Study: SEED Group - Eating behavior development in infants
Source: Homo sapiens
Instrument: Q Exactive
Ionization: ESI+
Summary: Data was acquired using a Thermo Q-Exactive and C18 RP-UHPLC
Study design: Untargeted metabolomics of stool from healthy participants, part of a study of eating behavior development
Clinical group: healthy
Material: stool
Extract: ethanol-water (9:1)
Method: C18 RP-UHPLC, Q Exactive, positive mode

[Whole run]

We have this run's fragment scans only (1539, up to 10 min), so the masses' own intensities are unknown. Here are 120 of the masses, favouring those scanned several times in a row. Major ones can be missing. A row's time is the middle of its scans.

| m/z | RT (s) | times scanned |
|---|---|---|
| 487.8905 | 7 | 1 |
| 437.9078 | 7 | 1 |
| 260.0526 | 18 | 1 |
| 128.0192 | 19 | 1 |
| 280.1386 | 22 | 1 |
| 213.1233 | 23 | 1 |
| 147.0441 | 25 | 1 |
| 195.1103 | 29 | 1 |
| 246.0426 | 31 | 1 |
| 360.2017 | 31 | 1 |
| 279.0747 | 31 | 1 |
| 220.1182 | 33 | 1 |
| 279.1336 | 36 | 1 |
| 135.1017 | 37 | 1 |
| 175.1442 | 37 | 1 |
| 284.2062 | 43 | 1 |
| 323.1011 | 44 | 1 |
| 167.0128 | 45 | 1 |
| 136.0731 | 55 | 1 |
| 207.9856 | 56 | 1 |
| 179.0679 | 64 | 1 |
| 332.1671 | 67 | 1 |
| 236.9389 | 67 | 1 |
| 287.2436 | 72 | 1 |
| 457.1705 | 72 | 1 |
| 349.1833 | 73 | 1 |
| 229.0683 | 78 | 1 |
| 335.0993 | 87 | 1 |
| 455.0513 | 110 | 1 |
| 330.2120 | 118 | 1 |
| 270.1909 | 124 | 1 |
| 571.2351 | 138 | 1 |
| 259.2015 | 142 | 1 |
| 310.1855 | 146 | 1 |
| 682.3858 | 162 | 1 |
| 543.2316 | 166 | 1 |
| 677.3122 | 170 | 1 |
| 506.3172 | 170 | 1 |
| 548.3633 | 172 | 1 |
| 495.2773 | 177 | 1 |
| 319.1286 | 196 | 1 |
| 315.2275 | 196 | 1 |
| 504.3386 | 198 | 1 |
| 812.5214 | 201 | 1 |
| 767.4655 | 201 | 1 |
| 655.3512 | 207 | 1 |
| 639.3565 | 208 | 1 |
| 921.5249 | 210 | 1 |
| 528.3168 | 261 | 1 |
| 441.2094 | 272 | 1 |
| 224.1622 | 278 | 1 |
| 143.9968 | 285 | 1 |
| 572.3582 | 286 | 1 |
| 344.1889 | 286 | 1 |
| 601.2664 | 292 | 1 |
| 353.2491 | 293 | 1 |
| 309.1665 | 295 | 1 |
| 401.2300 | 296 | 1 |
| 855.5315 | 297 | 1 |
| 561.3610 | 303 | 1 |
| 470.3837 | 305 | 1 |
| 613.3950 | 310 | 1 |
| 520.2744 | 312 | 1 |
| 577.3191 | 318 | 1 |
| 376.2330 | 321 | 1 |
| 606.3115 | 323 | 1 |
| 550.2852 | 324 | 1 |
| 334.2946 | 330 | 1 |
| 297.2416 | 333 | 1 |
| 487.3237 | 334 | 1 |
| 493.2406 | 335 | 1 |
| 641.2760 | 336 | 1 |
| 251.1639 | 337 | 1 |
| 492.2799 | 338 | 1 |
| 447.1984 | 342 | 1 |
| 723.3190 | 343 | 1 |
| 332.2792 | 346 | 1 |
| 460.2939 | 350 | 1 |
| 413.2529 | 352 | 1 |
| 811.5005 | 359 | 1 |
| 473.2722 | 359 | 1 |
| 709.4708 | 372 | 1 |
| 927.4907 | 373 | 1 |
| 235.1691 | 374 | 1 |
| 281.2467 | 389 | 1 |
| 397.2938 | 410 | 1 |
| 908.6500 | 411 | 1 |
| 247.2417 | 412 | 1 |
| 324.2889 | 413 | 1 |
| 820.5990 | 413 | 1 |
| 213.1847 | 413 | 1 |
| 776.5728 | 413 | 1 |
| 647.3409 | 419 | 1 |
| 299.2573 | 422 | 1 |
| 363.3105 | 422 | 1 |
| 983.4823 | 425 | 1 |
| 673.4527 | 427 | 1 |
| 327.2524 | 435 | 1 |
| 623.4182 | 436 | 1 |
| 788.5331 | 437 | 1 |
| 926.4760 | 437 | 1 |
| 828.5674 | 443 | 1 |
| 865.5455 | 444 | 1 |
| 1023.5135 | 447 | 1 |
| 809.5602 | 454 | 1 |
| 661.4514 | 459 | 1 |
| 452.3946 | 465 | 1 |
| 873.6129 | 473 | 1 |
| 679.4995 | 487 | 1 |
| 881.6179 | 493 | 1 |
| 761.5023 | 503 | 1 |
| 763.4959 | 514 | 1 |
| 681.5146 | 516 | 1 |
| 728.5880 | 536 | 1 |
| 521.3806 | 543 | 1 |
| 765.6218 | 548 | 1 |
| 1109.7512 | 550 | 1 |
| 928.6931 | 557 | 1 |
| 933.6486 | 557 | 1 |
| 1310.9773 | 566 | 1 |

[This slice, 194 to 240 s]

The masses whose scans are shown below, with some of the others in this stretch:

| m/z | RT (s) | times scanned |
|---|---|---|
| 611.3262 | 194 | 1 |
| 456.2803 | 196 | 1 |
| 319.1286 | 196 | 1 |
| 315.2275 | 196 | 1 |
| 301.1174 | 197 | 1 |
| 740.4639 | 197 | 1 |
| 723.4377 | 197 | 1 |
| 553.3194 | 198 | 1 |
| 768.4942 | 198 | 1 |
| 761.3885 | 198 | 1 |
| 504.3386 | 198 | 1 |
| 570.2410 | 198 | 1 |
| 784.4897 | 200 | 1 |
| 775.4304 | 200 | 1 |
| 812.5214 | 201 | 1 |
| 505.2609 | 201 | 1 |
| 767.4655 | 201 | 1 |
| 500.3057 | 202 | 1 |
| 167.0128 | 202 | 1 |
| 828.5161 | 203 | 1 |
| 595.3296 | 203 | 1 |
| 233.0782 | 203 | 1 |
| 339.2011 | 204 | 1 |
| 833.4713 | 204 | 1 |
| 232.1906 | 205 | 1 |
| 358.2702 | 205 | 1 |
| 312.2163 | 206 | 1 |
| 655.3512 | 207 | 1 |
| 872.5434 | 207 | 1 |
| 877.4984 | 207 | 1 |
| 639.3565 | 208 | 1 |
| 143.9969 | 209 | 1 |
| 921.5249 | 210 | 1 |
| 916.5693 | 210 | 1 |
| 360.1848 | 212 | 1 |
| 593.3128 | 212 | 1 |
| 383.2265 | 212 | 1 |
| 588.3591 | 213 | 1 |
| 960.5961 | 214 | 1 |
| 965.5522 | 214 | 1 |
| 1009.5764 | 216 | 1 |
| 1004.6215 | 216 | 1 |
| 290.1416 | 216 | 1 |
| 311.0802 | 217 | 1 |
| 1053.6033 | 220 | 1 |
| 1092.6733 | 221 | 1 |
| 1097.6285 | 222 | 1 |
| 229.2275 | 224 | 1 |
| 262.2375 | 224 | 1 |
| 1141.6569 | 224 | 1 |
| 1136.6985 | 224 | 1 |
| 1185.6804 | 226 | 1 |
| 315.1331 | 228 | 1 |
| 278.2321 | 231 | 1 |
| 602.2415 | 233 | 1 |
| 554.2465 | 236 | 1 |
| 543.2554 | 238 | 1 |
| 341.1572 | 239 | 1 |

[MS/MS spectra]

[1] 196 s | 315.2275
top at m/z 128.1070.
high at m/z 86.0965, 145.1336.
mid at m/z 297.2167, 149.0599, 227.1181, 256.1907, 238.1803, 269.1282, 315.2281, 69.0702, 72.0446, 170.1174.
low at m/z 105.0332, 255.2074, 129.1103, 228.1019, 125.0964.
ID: Likely formula C16H30N2O4 ([M+H]+, ion C16H31N2O4+). Class: Fatty Acyls.
Chance of each structure for C16H30N2O4 [M+H]+: CC(=O)NCCCCCNC(=O)CCCCCCCC(=O)O (in silico): 0.22; not listed: 0.78
Annotated peaks: 69.0702 C5H9+; 72.0446 C3H6NO+; 86.0965 C5H12N+; 128.1070 C7H14NO+; 145.1336 C7H17N2O+; 149.0599 C9H9O2+; 170.1174 C9H16NO2+; 238.1803 C14H24NO2+ (C2H7NO2 lost); 256.1907 C14H26NO3+ (C2H5NO lost); 297.2167 C16H29N2O3+ (H2O lost); 315.2281 C16H31N2O4+ (precursor)

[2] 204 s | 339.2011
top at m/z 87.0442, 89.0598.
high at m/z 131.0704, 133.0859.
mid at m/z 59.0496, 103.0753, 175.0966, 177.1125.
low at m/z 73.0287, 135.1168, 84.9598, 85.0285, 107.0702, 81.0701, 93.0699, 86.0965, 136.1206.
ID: Likely formula C15H30O8 ([M+H]+, ion C15H31O8+).
Chance of each structure for C15H30O8 [M+H]+: COCCOCCOCCOCCOCCOCCC(=O)OC: 0.32; not listed: 0.68
Annotated peaks: 59.0496 C3H7O+; 87.0442 C4H7O2+; 89.0598 C4H9O2+; 103.0753 C5H11O2+; 131.0704 C6H11O3+; 175.0966 C8H15O4+; 177.1125 C8H17O4+

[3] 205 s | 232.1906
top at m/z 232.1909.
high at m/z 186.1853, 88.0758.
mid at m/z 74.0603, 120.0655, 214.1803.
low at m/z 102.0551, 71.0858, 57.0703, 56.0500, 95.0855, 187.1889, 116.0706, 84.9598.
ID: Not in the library, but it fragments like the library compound (CCCCCCCCNC(CO)C(=O)O) offset by +14.0157 = +CH2. 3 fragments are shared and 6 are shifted. Formula C12H25NO3, [M+H]+. Likely change: one more CH2 (methylated form or homolog). The formula is firmer than the structure.
Annotated peaks: 56.0500 C3H6N+; 57.0703 C4H9+; 71.0858 C5H11+; 74.0603 C3H8NO+; 88.0758 C4H10NO+; 102.0551 C4H8NO2+; 116.0706 C5H10NO2+; 120.0655 C4H10NO3+; 186.1853 C11H24NO+ (CH2O2 lost); 214.1803 C12H24NO2+ (H2O lost); 232.1909 C12H26NO3+ (precursor)

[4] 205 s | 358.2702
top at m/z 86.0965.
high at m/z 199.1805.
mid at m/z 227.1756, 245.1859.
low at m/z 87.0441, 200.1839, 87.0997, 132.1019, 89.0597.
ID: Likely formula C18H35N3O4 ([M+H]+, ion C18H36N3O4+).
Chance of each structure for C18H35N3O4 [M+H]+: Leu-leu-leu, CC(C)CC(N)C(=O)NC(CC(C)C)C(=O)NC(CC(C)C)C(=O)O: 0.15; Ile-Ile-Ile, CCC(C)C(N)C(=O)NC(C(=O)NC(C(=O)O)C(C)CC)C(C)CC: 0.04; not listed: 0.81
Annotated peaks: 86.0965 C5H12N+; 199.1805 C11H23N2O+; 227.1756 C12H23N2O2+; 245.1859 C12H25N2O3+

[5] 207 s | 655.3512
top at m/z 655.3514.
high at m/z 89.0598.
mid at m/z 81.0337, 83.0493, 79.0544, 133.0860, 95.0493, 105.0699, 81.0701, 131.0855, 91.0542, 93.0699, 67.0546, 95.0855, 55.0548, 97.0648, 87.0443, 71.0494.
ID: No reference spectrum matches. Tentative formulas, best first: C30H55O15+ 0.29; C34H55O10S+ 0.08. Small ions: 131.0855 C10H11+, 105.0699 C8H9+, 97.0648 C6H9O+, 95.0855 C7H11+, 95.0493 C6H7O+, 93.0699 C7H9+, 91.0542 C7H7+, 89.0598 C4H9O2+, 87.0443 C4H7O2+, 83.0493 C5H7O+, 81.0701 C6H9+, 81.0337 C5H5O+, 79.0544 C6H7+, 71.0494 C4H7O+, 67.0546 C5H7+, 55.0548 C4H7+.

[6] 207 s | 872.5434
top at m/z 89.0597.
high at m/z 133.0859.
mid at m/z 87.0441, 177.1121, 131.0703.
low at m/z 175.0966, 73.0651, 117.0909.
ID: [M+NH4]+ of C38H78O20, probably OCCOCCOCCOCCOCCOCCOCCOCCOCCOCCOCCOCCOCCOCCOCCOCCOCCOCCOCCO. Class: Organooxygen compounds.
Chance of each structure for C38H78O20 [M+NH4]+: OCCOCCOCCOCCOCCOCCOCCOCCOCCOCCOCCOCCOCCOCCOCCOCCOCCOCCOCCO: 0.73; not listed: 0.27
Annotated peaks: 87.0441 C4H7O2+; 89.0597 C4H9O2+ (*CCOCCO); 131.0703 C6H11O3+; 177.1121 C8H17O4+ (*CCOCCOCCOCCO)

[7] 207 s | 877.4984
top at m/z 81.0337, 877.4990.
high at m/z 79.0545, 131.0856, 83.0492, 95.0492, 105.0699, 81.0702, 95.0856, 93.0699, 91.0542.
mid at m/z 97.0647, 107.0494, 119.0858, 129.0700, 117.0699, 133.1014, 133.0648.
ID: Appears at about the same time as scan 6, and the two masses fit one molecule, C38H78O20, as [M+NH4]+ there and [M+Na]+ here. From this scan alone: Likely formula C20H38O10 ([2M+H]+, ion C40H77O20+). This ion alone may not settle the call.
Annotated peaks: 79.0545 C6H7+; 81.0337 C5H5O+; 81.0702 C6H9+; 83.0492 C5H7O+; 91.0542 C7H7+; 93.0699 C7H9+; 95.0492 C6H7O+; 95.0856 C7H11+; 97.0647 C6H9O+; 105.0699 C8H9+; 107.0494 C7H7O+; 117.0699 C9H9+; 119.0858 C9H11+; 129.0700 C10H9+; 131.0856 C10H11+; 133.0648 C9H9O+; 877.4990 C40H77O20+ (precursor)

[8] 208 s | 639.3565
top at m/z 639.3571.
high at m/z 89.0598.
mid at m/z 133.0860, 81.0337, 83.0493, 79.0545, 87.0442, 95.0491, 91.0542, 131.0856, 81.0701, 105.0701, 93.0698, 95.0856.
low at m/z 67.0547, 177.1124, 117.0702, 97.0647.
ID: Likely formula C28H56O14 ([M+Na]+, ion C28H56NaO14+). This ion alone may not settle the call.
Annotated peaks: 67.0547 C5H7+; 79.0545 C6H7+; 81.0337 C5H5O+; 81.0701 C6H9+; 83.0493 C5H7O+; 87.0442 C4H7O2+; 89.0598 C4H9O2+; 91.0542 C7H7+; 93.0698 C7H9+; 95.0491 C6H7O+; 95.0856 C7H11+; 97.0647 C6H9O+; 105.0701 C8H9+; 117.0702 C9H9+; 131.0856 C10H11+; 177.1124 C8H17O4+; 639.3571 C28H56NaO14+ (precursor)

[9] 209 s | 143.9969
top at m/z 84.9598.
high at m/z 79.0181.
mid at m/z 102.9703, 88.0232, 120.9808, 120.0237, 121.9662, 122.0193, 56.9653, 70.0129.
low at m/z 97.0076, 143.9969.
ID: Reads as inorganic or metal-containing ion. This scan alone may not settle the call.

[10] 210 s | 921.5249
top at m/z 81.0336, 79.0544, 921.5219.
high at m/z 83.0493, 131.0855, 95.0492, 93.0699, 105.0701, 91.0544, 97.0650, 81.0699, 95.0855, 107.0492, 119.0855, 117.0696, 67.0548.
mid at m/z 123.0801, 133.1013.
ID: Tentatively OCCOCCOCCOCCOCCOCCOCCOCCOCCOCCOCCOCCOCCOCCOCCOCCOCCOCCOCCOCCO (C40H82O21, [M+Na]+). This scan alone may not settle the call.
Chance of each structure for C40H82O21 [M+Na]+: OCCOCCOCCOCCOCCOCCOCCOCCOCCOCCOCCOCCOCCOCCOCCOCCOCCOCCOCCOCCO: 0.60; not listed: 0.40
Annotated peaks: 67.0548 C5H7+; 79.0544 C6H7+; 81.0336 C5H5O+; 81.0699 C6H9+; 83.0493 C5H7O+; 91.0544 C7H7+; 93.0699 C7H9+; 95.0492 C6H7O+; 95.0855 C7H11+; 97.0650 C6H9O+; 105.0701 C8H9+; 107.0492 C7H7O+; 117.0696 C9H9+; 119.0855 C9H11+; 123.0801 C8H11O+; 131.0855 C10H11+; 921.5219 C40H82NaO21+ (precursor)

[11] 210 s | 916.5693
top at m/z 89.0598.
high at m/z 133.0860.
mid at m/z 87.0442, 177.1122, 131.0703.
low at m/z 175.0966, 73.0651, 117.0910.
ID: Elutes with scan 10, and together they fit one molecule, C40H82O21, as [M+Na]+ there and [M+NH4]+ here. [M+NH4]+ of C40H82O21, probably OCCOCCOCCOCCOCCOCCOCCOCCOCCOCCOCCOCCOCCOCCOCCOCCOCCOCCOCCOCCO. Class: Organooxygen compounds.
Chance of each structure for C40H82O21 [M+NH4]+: OCCOCCOCCOCCOCCOCCOCCOCCOCCOCCOCCOCCOCCOCCOCCOCCOCCOCCOCCOCCO: 0.77; not listed: 0.23
Annotated peaks: 87.0442 C4H7O2+; 89.0598 C4H9O2+ (*CCOCCO); 131.0703 C6H11O3+; 177.1122 C8H17O4+ (*CCOCCOCCOCCO)

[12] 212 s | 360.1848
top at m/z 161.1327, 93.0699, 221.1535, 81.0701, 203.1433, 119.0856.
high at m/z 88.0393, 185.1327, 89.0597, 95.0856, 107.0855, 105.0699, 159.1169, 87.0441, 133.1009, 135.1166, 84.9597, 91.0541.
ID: Likely formula C17H29NO5S ([M+H]+, ion C17H30NO5S+).
Annotated peaks: 81.0701 C6H9+; 87.0441 C4H7O2+; 88.0393 C3H6NO2+; 91.0541 C7H7+; 93.0699 C7H9+; 95.0856 C7H11+; 105.0699 C8H9+; 107.0855 C8H11+; 119.0856 C9H11+; 135.1166 C10H15+; 159.1169 C12H15+; 161.1327 C12H17+; 185.1327 C14H17+; 203.1433 C14H19O+; 221.1535 C14H21O2+

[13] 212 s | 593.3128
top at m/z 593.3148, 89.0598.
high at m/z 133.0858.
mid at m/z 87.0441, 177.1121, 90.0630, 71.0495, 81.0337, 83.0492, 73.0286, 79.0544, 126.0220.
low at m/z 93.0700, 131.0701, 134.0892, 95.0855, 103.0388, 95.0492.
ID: Tentatively C=C(C)C(=O)OCCOCCOCCOCCOCCOCCOCCOCCOCCOCCOCCO (C26H50O13, [M+Na]+). This ion alone may not settle the call.
Annotated peaks: 71.0495 C4H7O+; 73.0286 C3H5O2+; 79.0544 C6H7+; 81.0337 C5H5O+; 83.0492 C5H7O+; 87.0441 C4H7O2+; 89.0598 C4H9O2+; 93.0700 C7H9+; 95.0492 C6H7O+; 95.0855 C7H11+; 103.0388 C4H7O3+; 131.0701 C6H11O3+; 177.1121 C8H17O4+; 593.3148 C26H50NaO13+ (precursor)

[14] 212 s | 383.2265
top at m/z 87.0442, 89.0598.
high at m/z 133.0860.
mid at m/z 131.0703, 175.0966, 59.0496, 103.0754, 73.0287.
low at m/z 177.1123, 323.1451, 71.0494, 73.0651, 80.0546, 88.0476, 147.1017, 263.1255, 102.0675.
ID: Likely formula C17H34O9 ([M+H]+, ion C17H35O9+).
Chance of each structure for C17H34O9 [M+H]+: COCCOCCOCCOCCOCCOCCOCCC(=O)OC: 0.13; 2-methoxy-1,4,7,10,13,16,19,22-octaoxacyclotetracosane, COC1COCCOCCOCCOCCOCCOCCOCCO1: 0.06; not listed: 0.81
Annotated peaks: 59.0496 C3H7O+; 73.0287 C3H5O2+; 87.0442 C4H7O2+; 89.0598 C4H9O2+; 103.0754 C5H11O2+; 131.0703 C6H11O3+; 175.0966 C8H15O4+; 177.1123 C8H17O4+

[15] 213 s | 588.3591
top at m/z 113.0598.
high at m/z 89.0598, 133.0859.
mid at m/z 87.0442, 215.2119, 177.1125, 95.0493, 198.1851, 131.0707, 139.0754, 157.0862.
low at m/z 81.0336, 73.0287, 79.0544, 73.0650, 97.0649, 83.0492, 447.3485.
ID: Appears at about the same time as scan 13, and the two masses fit one molecule, C26H50O13, as [M+Na]+ there and [M+NH4]+ here. Tentatively C=C(C)C(=O)OCCOCCOCCOCCOCCOCCOCCOCCOCCOCCOCCO (C26H50O13, [M+NH4]+).
Chance of each structure for C26H50O13 [M+NH4]+: C=C(C)C(=O)OCCOCCOCCOCCOCCOCCOCCOCCOCCOCCOCCO: 0.65; not listed: 0.35
Annotated peaks: 73.0287 C3H5O2+; 79.0544 C6H7+; 81.0336 C5H5O+; 87.0442 C4H7O2+; 89.0598 C4H9O2+; 95.0493 C6H7O+; 113.0598 C6H9O2+; 131.0707 C6H11O3+; 139.0754 C8H11O2+; 157.0862 C8H13O3+; 177.1125 C8H17O4+; 198.1851 C12H24NO+

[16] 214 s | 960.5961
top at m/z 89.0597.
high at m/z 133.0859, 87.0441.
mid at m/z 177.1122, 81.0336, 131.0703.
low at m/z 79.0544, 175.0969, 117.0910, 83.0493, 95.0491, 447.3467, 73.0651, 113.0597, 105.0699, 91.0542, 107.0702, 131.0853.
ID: Tentatively OCCOCCOCCOCCOCCOCCOCCOCCOCCOCCOCCOCCOCCOCCOCCOCCOCCOCCOCCOCCOCCO (C42H86O22, [M+NH4]+). This scan alone may not settle the call.
Chance of each structure for C42H86O22 [M+NH4]+: OCCOCCOCCOCCOCCOCCOCCOCCOCCOCCOCCOCCOCCOCCOCCOCCOCCOCCOCCOCCOCCO: 0.70; not listed: 0.30
Annotated peaks: 79.0544 C6H7+; 81.0336 C5H5O+; 87.0441 C4H7O2+; 89.0597 C4H9O2+; 131.0703 C6H11O3+; 177.1122 C8H17O4+

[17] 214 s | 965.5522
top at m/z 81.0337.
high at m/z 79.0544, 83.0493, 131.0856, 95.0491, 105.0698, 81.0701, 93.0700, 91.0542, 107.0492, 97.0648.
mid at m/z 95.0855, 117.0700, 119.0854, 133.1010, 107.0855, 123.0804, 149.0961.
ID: Appears at about the same time as scan 16, and together they fit one molecule, C42H86O22, as [M+NH4]+ there and [M+Na]+ here. Going by this scan only: Tentative composition C44H85O22+. This ion alone may not settle the call.
Annotated peaks: 79.0544 C6H7+; 81.0337 C5H5O+; 81.0701 C6H9+; 83.0493 C5H7O+; 91.0542 C7H7+; 93.0700 C7H9+; 95.0491 C6H7O+; 95.0855 C7H11+; 97.0648 C6H9O+; 105.0698 C8H9+; 107.0492 C7H7O+; 107.0855 C8H11+; 117.0700 C9H9+; 119.0854 C9H11+; 123.0804 C8H11O+; 131.0856 C10H11+; 149.0961 C10H13O+

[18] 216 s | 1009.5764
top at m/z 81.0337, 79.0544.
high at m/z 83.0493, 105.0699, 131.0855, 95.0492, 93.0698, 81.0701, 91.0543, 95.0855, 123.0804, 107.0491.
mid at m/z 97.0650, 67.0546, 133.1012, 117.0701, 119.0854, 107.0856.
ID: [M+Na]+ of C44H90O23, probably OCCOCCOCCOCCOCCOCCOCCOCCOCCOCCOCCOCCOCCOCCOCCOCCOCCOCCOCCOCCOCCOCCO. Class: Organooxygen compounds. This ion alone may not settle the call.
Annotated peaks: 67.0546 C5H7+; 79.0544 C6H7+; 81.0337 C5H5O+; 81.0701 C6H9+; 83.0493 C5H7O+; 91.0543 C7H7+; 93.0698 C7H9+; 95.0492 C6H7O+; 95.0855 C7H11+; 97.0650 C6H9O+; 105.0699 C8H9+; 107.0491 C7H7O+; 107.0856 C8H11+; 117.0701 C9H9+; 119.0854 C9H11+; 123.0804 C8H11O+; 131.0855 C10H11+

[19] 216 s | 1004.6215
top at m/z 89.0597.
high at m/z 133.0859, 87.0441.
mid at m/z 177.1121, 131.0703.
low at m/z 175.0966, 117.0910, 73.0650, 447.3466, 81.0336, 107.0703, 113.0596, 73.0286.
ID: Elutes with scan 18, and together they fit one molecule, C44H90O23, as [M+Na]+ there and [M+NH4]+ here. [M+NH4]+ of C44H90O23, probably OCCOCCOCCOCCOCCOCCOCCOCCOCCOCCOCCOCCOCCOCCOCCOCCOCCOCCOCCOCCOCCOCCO. Class: Organooxygen compounds.
Chance of each structure for C44H90O23 [M+NH4]+: OCCOCCOCCOCCOCCOCCOCCOCCOCCOCCOCCOCCOCCOCCOCCOCCOCCOCCOCCOCCOCCOCCO: 0.75; not listed: 0.25
Annotated peaks: 87.0441 C4H7O2+; 89.0597 C4H9O2+ (*CCOCCO); 131.0703 C6H11O3+; 177.1121 C8H17O4+ (*CCOCCOCCOCCO)

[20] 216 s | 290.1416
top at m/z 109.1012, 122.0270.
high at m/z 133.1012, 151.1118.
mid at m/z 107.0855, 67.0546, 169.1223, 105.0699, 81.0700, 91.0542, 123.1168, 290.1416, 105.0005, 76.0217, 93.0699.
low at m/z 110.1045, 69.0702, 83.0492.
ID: Level 3: related to the [M+H]+ ion of 3-hydroxydecanoyl cysteine, CCCCCCCC(O)CC(=O)NC(CS)C(=O)O, with -H2 (-2.0157 Da). (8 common, 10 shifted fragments) That gives C13H23NO4S ([M+H]+). The formula is firmer than the structure.
Annotated peaks: 67.0546 C5H7+; 69.0702 C5H9+; 76.0217 C2H6NS+; 81.0700 C6H9+; 83.0492 C5H7O+; 91.0542 C7H7+; 93.0699 C7H9+; 105.0005 C3H5O2S+; 105.0699 C8H9+; 107.0855 C8H11+; 109.1012 C8H13+; 122.0270 C3H8NO2S+; 123.1168 C9H15+; 151.1118 C10H15O+; 290.1416 C13H24NO4S+ (precursor)

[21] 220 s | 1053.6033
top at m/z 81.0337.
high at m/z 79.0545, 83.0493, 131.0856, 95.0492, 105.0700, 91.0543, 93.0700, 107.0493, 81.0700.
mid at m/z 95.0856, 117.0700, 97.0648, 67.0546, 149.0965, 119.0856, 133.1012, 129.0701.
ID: Tentatively OCCOCCOCCOCCOCCOCCOCCOCCOCCOCCOCCOCCOCCOCCOCCOCCOCCOCCOCCOCCOCCOCCOCCO (C46H94O24, [M+Na]+). This ion alone may not settle the call.
Annotated peaks: 67.0546 C5H7+; 79.0545 C6H7+; 81.0337 C5H5O+; 81.0700 C6H9+; 83.0493 C5H7O+; 91.0543 C7H7+; 93.0700 C7H9+; 95.0492 C6H7O+; 95.0856 C7H11+; 97.0648 C6H9O+; 105.0700 C8H9+; 107.0493 C7H7O+; 117.0700 C9H9+; 119.0856 C9H11+; 129.0701 C10H9+; 131.0856 C10H11+; 149.0965 C10H13O+

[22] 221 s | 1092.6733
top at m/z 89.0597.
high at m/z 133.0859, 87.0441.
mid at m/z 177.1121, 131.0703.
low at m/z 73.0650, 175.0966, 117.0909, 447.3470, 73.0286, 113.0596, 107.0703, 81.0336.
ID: [M+NH4]+ of C48H98O25, probably OCCOCCOCCOCCOCCOCCOCCOCCOCCOCCOCCOCCOCCOCCOCCOCCOCCOCCOCCOCCOCCOCCOCCOCCO.
Chance of each structure for C48H98O25 [M+NH4]+: OCCOCCOCCOCCOCCOCCOCCOCCOCCOCCOCCOCCOCCOCCOCCOCCOCCOCCOCCOCCOCCOCCOCCOCCO: 0.71; not listed: 0.29
Annotated peaks: 87.0441 C4H7O2+; 89.0597 C4H9O2+ (*CCOCCO); 131.0703 C6H11O3+; 177.1121 C8H17O4+ (*CCOCCOCCOCCO)

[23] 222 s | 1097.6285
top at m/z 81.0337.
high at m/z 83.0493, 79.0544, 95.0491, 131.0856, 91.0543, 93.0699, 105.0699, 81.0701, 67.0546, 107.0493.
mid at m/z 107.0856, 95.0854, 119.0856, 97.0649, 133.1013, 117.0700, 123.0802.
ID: Elutes with scan 22, and together they fit one molecule, C48H98O25, as [M+NH4]+ there and [M+Na]+ here. Tentatively OCCOCCOCCOCCOCCOCCOCCOCCOCCOCCOCCOCCOCCOCCOCCOCCOCCOCCOCCOCCOCCOCCOCCOCCO (C48H98O25, [M+Na]+). This ion alone may not settle the call.
Annotated peaks: 67.0546 C5H7+; 79.0544 C6H7+; 81.0337 C5H5O+; 81.0701 C6H9+; 83.0493 C5H7O+; 91.0543 C7H7+; 93.0699 C7H9+; 95.0491 C6H7O+; 95.0854 C7H11+; 97.0649 C6H9O+; 105.0699 C8H9+; 107.0493 C7H7O+; 107.0856 C8H11+; 117.0700 C9H9+; 119.0856 C9H11+; 123.0802 C8H11O+; 131.0856 C10H11+

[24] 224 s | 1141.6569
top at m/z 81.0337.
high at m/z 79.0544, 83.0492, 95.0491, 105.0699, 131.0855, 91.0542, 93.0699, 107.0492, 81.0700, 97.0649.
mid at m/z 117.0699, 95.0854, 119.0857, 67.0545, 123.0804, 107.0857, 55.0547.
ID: Tentatively OCCOCCOCCOCCOCCOCCOCCOCCOCCOCCOCCOCCOCCOCCOCCOCCOCCOCCOCCOCCOCCOCCOCCOCCOCCO (C50H102O26, [M+Na]+). This ion alone may not settle the call.
Annotated peaks: 55.0547 C4H7+; 67.0545 C5H7+; 79.0544 C6H7+; 81.0337 C5H5O+; 81.0700 C6H9+; 83.0492 C5H7O+; 91.0542 C7H7+; 93.0699 C7H9+; 95.0491 C6H7O+; 95.0854 C7H11+; 97.0649 C6H9O+; 105.0699 C8H9+; 107.0492 C7H7O+; 107.0857 C8H11+; 117.0699 C9H9+; 119.0857 C9H11+; 123.0804 C8H11O+; 131.0855 C10H11+

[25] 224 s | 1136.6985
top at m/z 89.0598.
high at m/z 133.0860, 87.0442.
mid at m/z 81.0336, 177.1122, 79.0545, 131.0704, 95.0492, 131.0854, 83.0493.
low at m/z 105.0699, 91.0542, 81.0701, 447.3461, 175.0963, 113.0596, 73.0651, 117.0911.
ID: Appears at about the same time as scan 24, and together they fit one molecule, C50H102O26, as [M+Na]+ there and [M+NH4]+ here. Tentatively OCCOCCOCCOCCOCCOCCOCCOCCOCCOCCOCCOCCOCCOCCOCCOCCOCCOCCOCCOCCOCCOCCOCCOCCOCCO (C50H102O26, [M+NH4]+).
Chance of each structure for C50H102O26 [M+NH4]+: OCCOCCOCCOCCOCCOCCOCCOCCOCCOCCOCCOCCOCCOCCOCCOCCOCCOCCOCCOCCOCCOCCOCCOCCOCCO: 0.63; not listed: 0.37
Annotated peaks: 79.0545 C6H7+; 81.0336 C5H5O+; 81.0701 C6H9+; 83.0493 C5H7O+; 87.0442 C4H7O2+; 89.0598 C4H9O2+; 91.0542 C7H7+; 95.0492 C6H7O+; 105.0699 C8H9+; 131.0704 C6H11O3+; 131.0854 C10H11+; 177.1122 C8H17O4+; 447.3461 C28H47O4+

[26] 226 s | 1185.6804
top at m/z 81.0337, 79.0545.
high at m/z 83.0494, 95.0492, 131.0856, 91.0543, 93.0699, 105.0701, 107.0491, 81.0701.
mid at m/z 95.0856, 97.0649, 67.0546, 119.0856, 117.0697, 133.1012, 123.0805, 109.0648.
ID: Tentative composition C52H106NaO27+. This ion alone may not settle the call.
Annotated peaks: 67.0546 C5H7+; 79.0545 C6H7+; 81.0337 C5H5O+; 81.0701 C6H9+; 83.0494 C5H7O+; 91.0543 C7H7+; 93.0699 C7H9+; 95.0492 C6H7O+; 95.0856 C7H11+; 97.0649 C6H9O+; 105.0701 C8H9+; 107.0491 C7H7O+; 109.0648 C7H9O+; 117.0697 C9H9+; 119.0856 C9H11+; 123.0805 C8H11O+; 131.0856 C10H11+

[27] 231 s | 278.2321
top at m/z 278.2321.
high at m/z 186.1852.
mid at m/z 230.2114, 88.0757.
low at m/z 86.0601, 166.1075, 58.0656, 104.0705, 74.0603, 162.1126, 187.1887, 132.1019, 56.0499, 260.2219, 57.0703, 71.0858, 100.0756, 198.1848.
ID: Likely formula C14H31NO4 ([M+H]+, ion C14H32NO4+). Class: Organonitrogen compounds.
Chance of each structure for C14H31NO4 [M+H]+: CCCCCCCC[N+]([O-])(CCO)CCOCCO (in silico): 0.18; 3-[2,3-dihydroxypropyl(octyl)amino]propane-1,2-diol, CCCCCCCCN(CC(O)CO)CC(O)CO: 0.04; not listed: 0.78
Annotated peaks: 56.0499 C3H6N+; 58.0656 C3H8N+; 74.0603 C3H8NO+; 86.0601 C4H8NO+; 88.0757 C4H10NO+; 104.0705 C4H10NO2+; 132.1019 C6H14NO2+; 162.1126 C7H16NO3+; 166.1075 C6H16NO4+; 186.1852 C11H24NO+ (C3H8O3 lost); 230.2114 C13H28NO2+ (CH4O2 lost); 260.2219 C14H30NO3+ (H2O lost); 278.2321 C14H32NO4+ (precursor)

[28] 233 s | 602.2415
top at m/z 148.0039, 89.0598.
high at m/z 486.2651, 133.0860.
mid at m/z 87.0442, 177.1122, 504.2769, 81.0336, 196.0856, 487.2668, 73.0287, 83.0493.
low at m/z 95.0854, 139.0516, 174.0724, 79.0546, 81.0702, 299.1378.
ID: [M+Na]+ of C26H45NO9S2; probably Taurochenodeoxycholic acid 3-sulfate, CC(CCC(=O)NCCS(=O)(=O)O)C1CCC2C3C(O)CC4CC(OS(=O)(=O)O)CCC4(C)C3CCC12C or a near isomer. Class: Steroids and steroid derivatives.
Chance of each structure for C26H45NO9S2 [M+Na]+: Taurochenodeoxycholic acid 3-sulfate, CC(CCC(=O)NCCS(=O)(=O)O)C1CCC2C3C(O)CC4CC(OS(=O)(=O)O)CCC4(C)C3CCC12C: 0.09; Taurochenodeoxycholic acid 7-sulfate, CC(CCC(=O)NCCS(=O)(=O)O)C1CCC2C3C(OS(=O)(=O)O)CC4CC(O)CCC4(C)C3CCC12C: 0.07; not listed: 0.84
Annotated peaks: 73.0287 C3H5O2+; 79.0546 C6H7+; 81.0336 C5H5O+; 81.0702 C6H9+; 83.0493 C5H7O+; 87.0442 C4H7O2+; 89.0598 C4H9O2+; 95.0854 C7H11+; 177.1122 C8H17O4+; 486.2651 C25H42O7S+•; 504.2769 C26H43NNaO5S+ (H2O4S lost)

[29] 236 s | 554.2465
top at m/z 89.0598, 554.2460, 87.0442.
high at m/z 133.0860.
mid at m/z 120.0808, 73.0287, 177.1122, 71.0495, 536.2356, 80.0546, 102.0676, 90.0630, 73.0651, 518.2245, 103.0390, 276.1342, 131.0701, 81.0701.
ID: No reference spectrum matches. Tentative formulas, best first: C27H37N3NaO8+ 0.25. Small ions: 131.0701 C6H11O3+, 120.0808 C8H10N+, 103.0390 C4H7O3+, 89.0598 C4H9O2+, 87.0442 C4H7O2+, 81.0701 C6H9+, 73.0651 C4H9O+, 73.0287 C3H5O2+, 71.0495 C4H7O+.

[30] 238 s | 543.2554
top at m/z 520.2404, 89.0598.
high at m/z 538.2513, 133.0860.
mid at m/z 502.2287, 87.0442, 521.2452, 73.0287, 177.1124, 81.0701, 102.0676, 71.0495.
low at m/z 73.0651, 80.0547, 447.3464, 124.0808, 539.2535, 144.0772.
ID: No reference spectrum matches. No formula scored well. Small ions: 89.0598 C4H9O2+, 87.0442 C4H7O2+, 81.0701 C6H9+, 73.0287 C3H5O2+, 71.0495 C4H7O+.

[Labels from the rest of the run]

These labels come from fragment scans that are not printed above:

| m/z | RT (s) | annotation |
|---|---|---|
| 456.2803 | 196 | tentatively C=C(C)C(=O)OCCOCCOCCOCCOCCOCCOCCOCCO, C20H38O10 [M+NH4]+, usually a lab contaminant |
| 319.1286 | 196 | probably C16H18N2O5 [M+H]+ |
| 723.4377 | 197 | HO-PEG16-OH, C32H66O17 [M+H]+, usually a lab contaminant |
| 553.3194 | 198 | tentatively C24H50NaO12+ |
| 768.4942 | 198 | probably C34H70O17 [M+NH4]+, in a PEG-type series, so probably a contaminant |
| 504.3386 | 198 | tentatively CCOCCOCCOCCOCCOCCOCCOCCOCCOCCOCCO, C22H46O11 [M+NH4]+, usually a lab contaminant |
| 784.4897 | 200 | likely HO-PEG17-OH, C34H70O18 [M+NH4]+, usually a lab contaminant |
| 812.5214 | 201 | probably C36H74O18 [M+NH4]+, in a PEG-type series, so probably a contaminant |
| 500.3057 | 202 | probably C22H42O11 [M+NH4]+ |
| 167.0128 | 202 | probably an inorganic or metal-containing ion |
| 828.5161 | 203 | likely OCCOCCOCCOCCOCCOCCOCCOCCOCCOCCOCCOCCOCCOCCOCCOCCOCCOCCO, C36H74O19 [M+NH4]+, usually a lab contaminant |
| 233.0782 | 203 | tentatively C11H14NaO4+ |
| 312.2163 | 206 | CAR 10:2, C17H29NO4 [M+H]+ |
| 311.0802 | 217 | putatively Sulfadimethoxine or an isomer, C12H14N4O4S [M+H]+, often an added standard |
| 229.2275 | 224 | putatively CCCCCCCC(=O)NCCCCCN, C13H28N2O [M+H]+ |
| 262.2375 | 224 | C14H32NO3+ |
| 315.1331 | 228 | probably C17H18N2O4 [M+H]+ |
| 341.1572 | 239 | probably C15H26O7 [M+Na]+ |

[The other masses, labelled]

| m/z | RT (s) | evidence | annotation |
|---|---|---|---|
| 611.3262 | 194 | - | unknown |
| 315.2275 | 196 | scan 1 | probably C16H30N2O4 [M+H]+ |
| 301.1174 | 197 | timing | probably [M+H-H2O]+ of the molecule that gives 319.1286 (C16H18N2O5) |
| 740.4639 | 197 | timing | probably [M+NH4]+ of the molecule that gives 723.4377 (HO-PEG16-OH), usually a lab contaminant |
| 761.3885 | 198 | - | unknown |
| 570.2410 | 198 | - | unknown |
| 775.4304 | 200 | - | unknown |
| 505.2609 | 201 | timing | probably [M+Na]+ of the molecule that gives 500.3057 (C22H42O11) |
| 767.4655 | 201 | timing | probably [M+H]+ of the molecule that gives 784.4897 (likely HO-PEG17-OH), usually a lab contaminant |
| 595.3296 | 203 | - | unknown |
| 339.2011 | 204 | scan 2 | probably C15H30O8 [M+H]+ |
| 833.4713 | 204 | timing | probably [M+Na]+ of the molecule that gives 828.5161 (C36H74O19), usually a lab contaminant |
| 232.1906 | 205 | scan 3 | probably C12H25NO3 [M+H]+ |
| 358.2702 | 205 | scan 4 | probably C18H35N3O4 [M+H]+ |
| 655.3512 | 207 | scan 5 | unknown |
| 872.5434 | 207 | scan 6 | likely OCCOCCOCCOCCOCCOCCOCCOCCOCCOCCOCCOCCOCCOCCOCCOCCOCCOCCOCCO, C38H78O20 [M+NH4]+, usually a lab contaminant |
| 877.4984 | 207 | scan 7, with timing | probably C20H38O10 [2M+H]+, though it may just be [M+Na]+ of the molecule that gives 872.5434 (C38H78O20), usually a lab contaminant |
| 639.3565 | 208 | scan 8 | probably C28H56O14 [M+Na]+ |
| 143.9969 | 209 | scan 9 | probably an inorganic or metal-containing ion |
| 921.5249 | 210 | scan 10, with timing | probably [M+Na]+ of the molecule that gives 916.5693 (C40H82O21), usually a lab contaminant |
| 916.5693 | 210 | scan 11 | likely OCCOCCOCCOCCOCCOCCOCCOCCOCCOCCOCCOCCOCCOCCOCCOCCOCCOCCOCCOCCO, C40H82O21 [M+NH4]+, usually a lab contaminant |
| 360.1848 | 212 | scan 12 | probably C17H29NO5S [M+H]+ |
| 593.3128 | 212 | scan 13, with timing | probably [M+Na]+ of the molecule that gives 588.3591 (C26H50O13), usually a lab contaminant |
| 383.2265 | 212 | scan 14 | probably C17H34O9 [M+H]+ |
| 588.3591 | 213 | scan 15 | tentatively C=C(C)C(=O)OCCOCCOCCOCCOCCOCCOCCOCCOCCOCCOCCO, C26H50O13 [M+NH4]+, usually a lab contaminant |
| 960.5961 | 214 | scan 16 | tentatively OCCOCCOCCOCCOCCOCCOCCOCCOCCOCCOCCOCCOCCOCCOCCOCCOCCOCCOCCOCCOCCO, C42H86O22 [M+NH4]+, usually a lab contaminant |
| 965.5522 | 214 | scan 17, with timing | tentatively C44H85O22+, though it may just be [M+Na]+ of the molecule that gives 960.5961 (C42H86O22), usually a lab contaminant |
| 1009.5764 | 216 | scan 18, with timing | probably [M+Na]+ of the molecule that gives 1004.6215 (C44H90O23), usually a lab contaminant |
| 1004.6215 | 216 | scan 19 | likely OCCOCCOCCOCCOCCOCCOCCOCCOCCOCCOCCOCCOCCOCCOCCOCCOCCOCCOCCOCCOCCOCCO, C44H90O23 [M+NH4]+, usually a lab contaminant |
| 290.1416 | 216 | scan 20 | probably C13H23NO4S [M+H]+ |
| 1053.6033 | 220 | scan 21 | tentatively OCCOCCOCCOCCOCCOCCOCCOCCOCCOCCOCCOCCOCCOCCOCCOCCOCCOCCOCCOCCOCCOCCOCCO, C46H94O24 [M+Na]+, usually a lab contaminant |
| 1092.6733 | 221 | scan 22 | likely OCCOCCOCCOCCOCCOCCOCCOCCOCCOCCOCCOCCOCCOCCOCCOCCOCCOCCOCCOCCOCCOCCOCCOCCO, C48H98O25 [M+NH4]+, usually a lab contaminant |
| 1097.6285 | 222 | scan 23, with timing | probably [M+Na]+ of the molecule that gives 1092.6733 (C48H98O25), usually a lab contaminant |
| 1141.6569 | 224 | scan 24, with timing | probably [M+Na]+ of the molecule that gives 1136.6985 (C50H102O26), usually a lab contaminant |
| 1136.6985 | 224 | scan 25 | tentatively OCCOCCOCCOCCOCCOCCOCCOCCOCCOCCOCCOCCOCCOCCOCCOCCOCCOCCOCCOCCOCCOCCOCCOCCOCCO, C50H102O26 [M+NH4]+, usually a lab contaminant |
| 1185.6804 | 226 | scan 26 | tentatively C52H106NaO27+, in a PEG-type series, so probably a contaminant |
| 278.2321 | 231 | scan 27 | probably C14H31NO4 [M+H]+ |
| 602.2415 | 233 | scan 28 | likely Taurochenodeoxycholic acid 3-sulfate or an isomer, C26H45NO9S2 [M+Na]+ |
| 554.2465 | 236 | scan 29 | unknown |
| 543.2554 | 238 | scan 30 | unknown |

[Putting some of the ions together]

- At 196 s, 2 masses probably come from one molecule, C16H18N2O5: 319.1286 [M+H]+ and 301.1174 [M+H-H2O]+.
- At 197 s, 2 masses probably come from one molecule, HO-PEG16-OH (C32H66O17), usually a lab contaminant: 723.4377 [M+H]+ and 740.4639 [M+NH4]+.
- At 200 s, 2 masses probably come from one molecule, likely HO-PEG17-OH (C34H70O18), usually a lab contaminant: 784.4897 [M+NH4]+ and 767.4655 [M+H]+.
- At 202 s, 2 masses probably come from one molecule, C22H42O11: 500.3057 [M+NH4]+ and 505.2609 [M+Na]+.
- At 203 s, 2 masses probably come from one molecule, likely OCCOCCOCCOCCOCCOCCOCCOCCOCCOCCOCCOCCOCCOCCOCCOCCOCCOCCO (C36H74O19), usually a lab contaminant: 828.5161 [M+NH4]+ and 833.4713 [M+Na]+.
- At 210 s, 2 masses probably come from one molecule, likely OCCOCCOCCOCCOCCOCCOCCOCCOCCOCCOCCOCCOCCOCCOCCOCCOCCOCCOCCOCCO (C40H82O21), usually a lab contaminant: 916.5693 [M+NH4]+ and 921.5249 [M+Na]+.
- At 213 s, 2 masses probably come from one molecule, tentatively C=C(C)C(=O)OCCOCCOCCOCCOCCOCCOCCOCCOCCOCCOCCO (C26H50O13), usually a lab contaminant: 588.3591 [M+NH4]+ and 593.3128 [M+Na]+.
- At 216 s, 2 masses probably come from one molecule, likely OCCOCCOCCOCCOCCOCCOCCOCCOCCOCCOCCOCCOCCOCCOCCOCCOCCOCCOCCOCCOCCOCCO (C44H90O23), usually a lab contaminant: 1004.6215 [M+NH4]+ and 1009.5764 [M+Na]+.
- At 221 s, 2 masses probably come from one molecule, likely OCCOCCOCCOCCOCCOCCOCCOCCOCCOCCOCCOCCOCCOCCOCCOCCOCCOCCOCCOCCOCCOCCOCCOCCO (C48H98O25), usually a lab contaminant: 1092.6733 [M+NH4]+ and 1097.6285 [M+Na]+.
- At 224 s, 2 masses probably come from one molecule, tentatively OCCOCCOCCOCCOCCOCCOCCOCCOCCOCCOCCOCCOCCOCCOCCOCCOCCOCCOCCOCCOCCOCCOCCOCCOCCO (C50H102O26), usually a lab contaminant: 1136.6985 [M+NH4]+ and 1141.6569 [M+Na]+.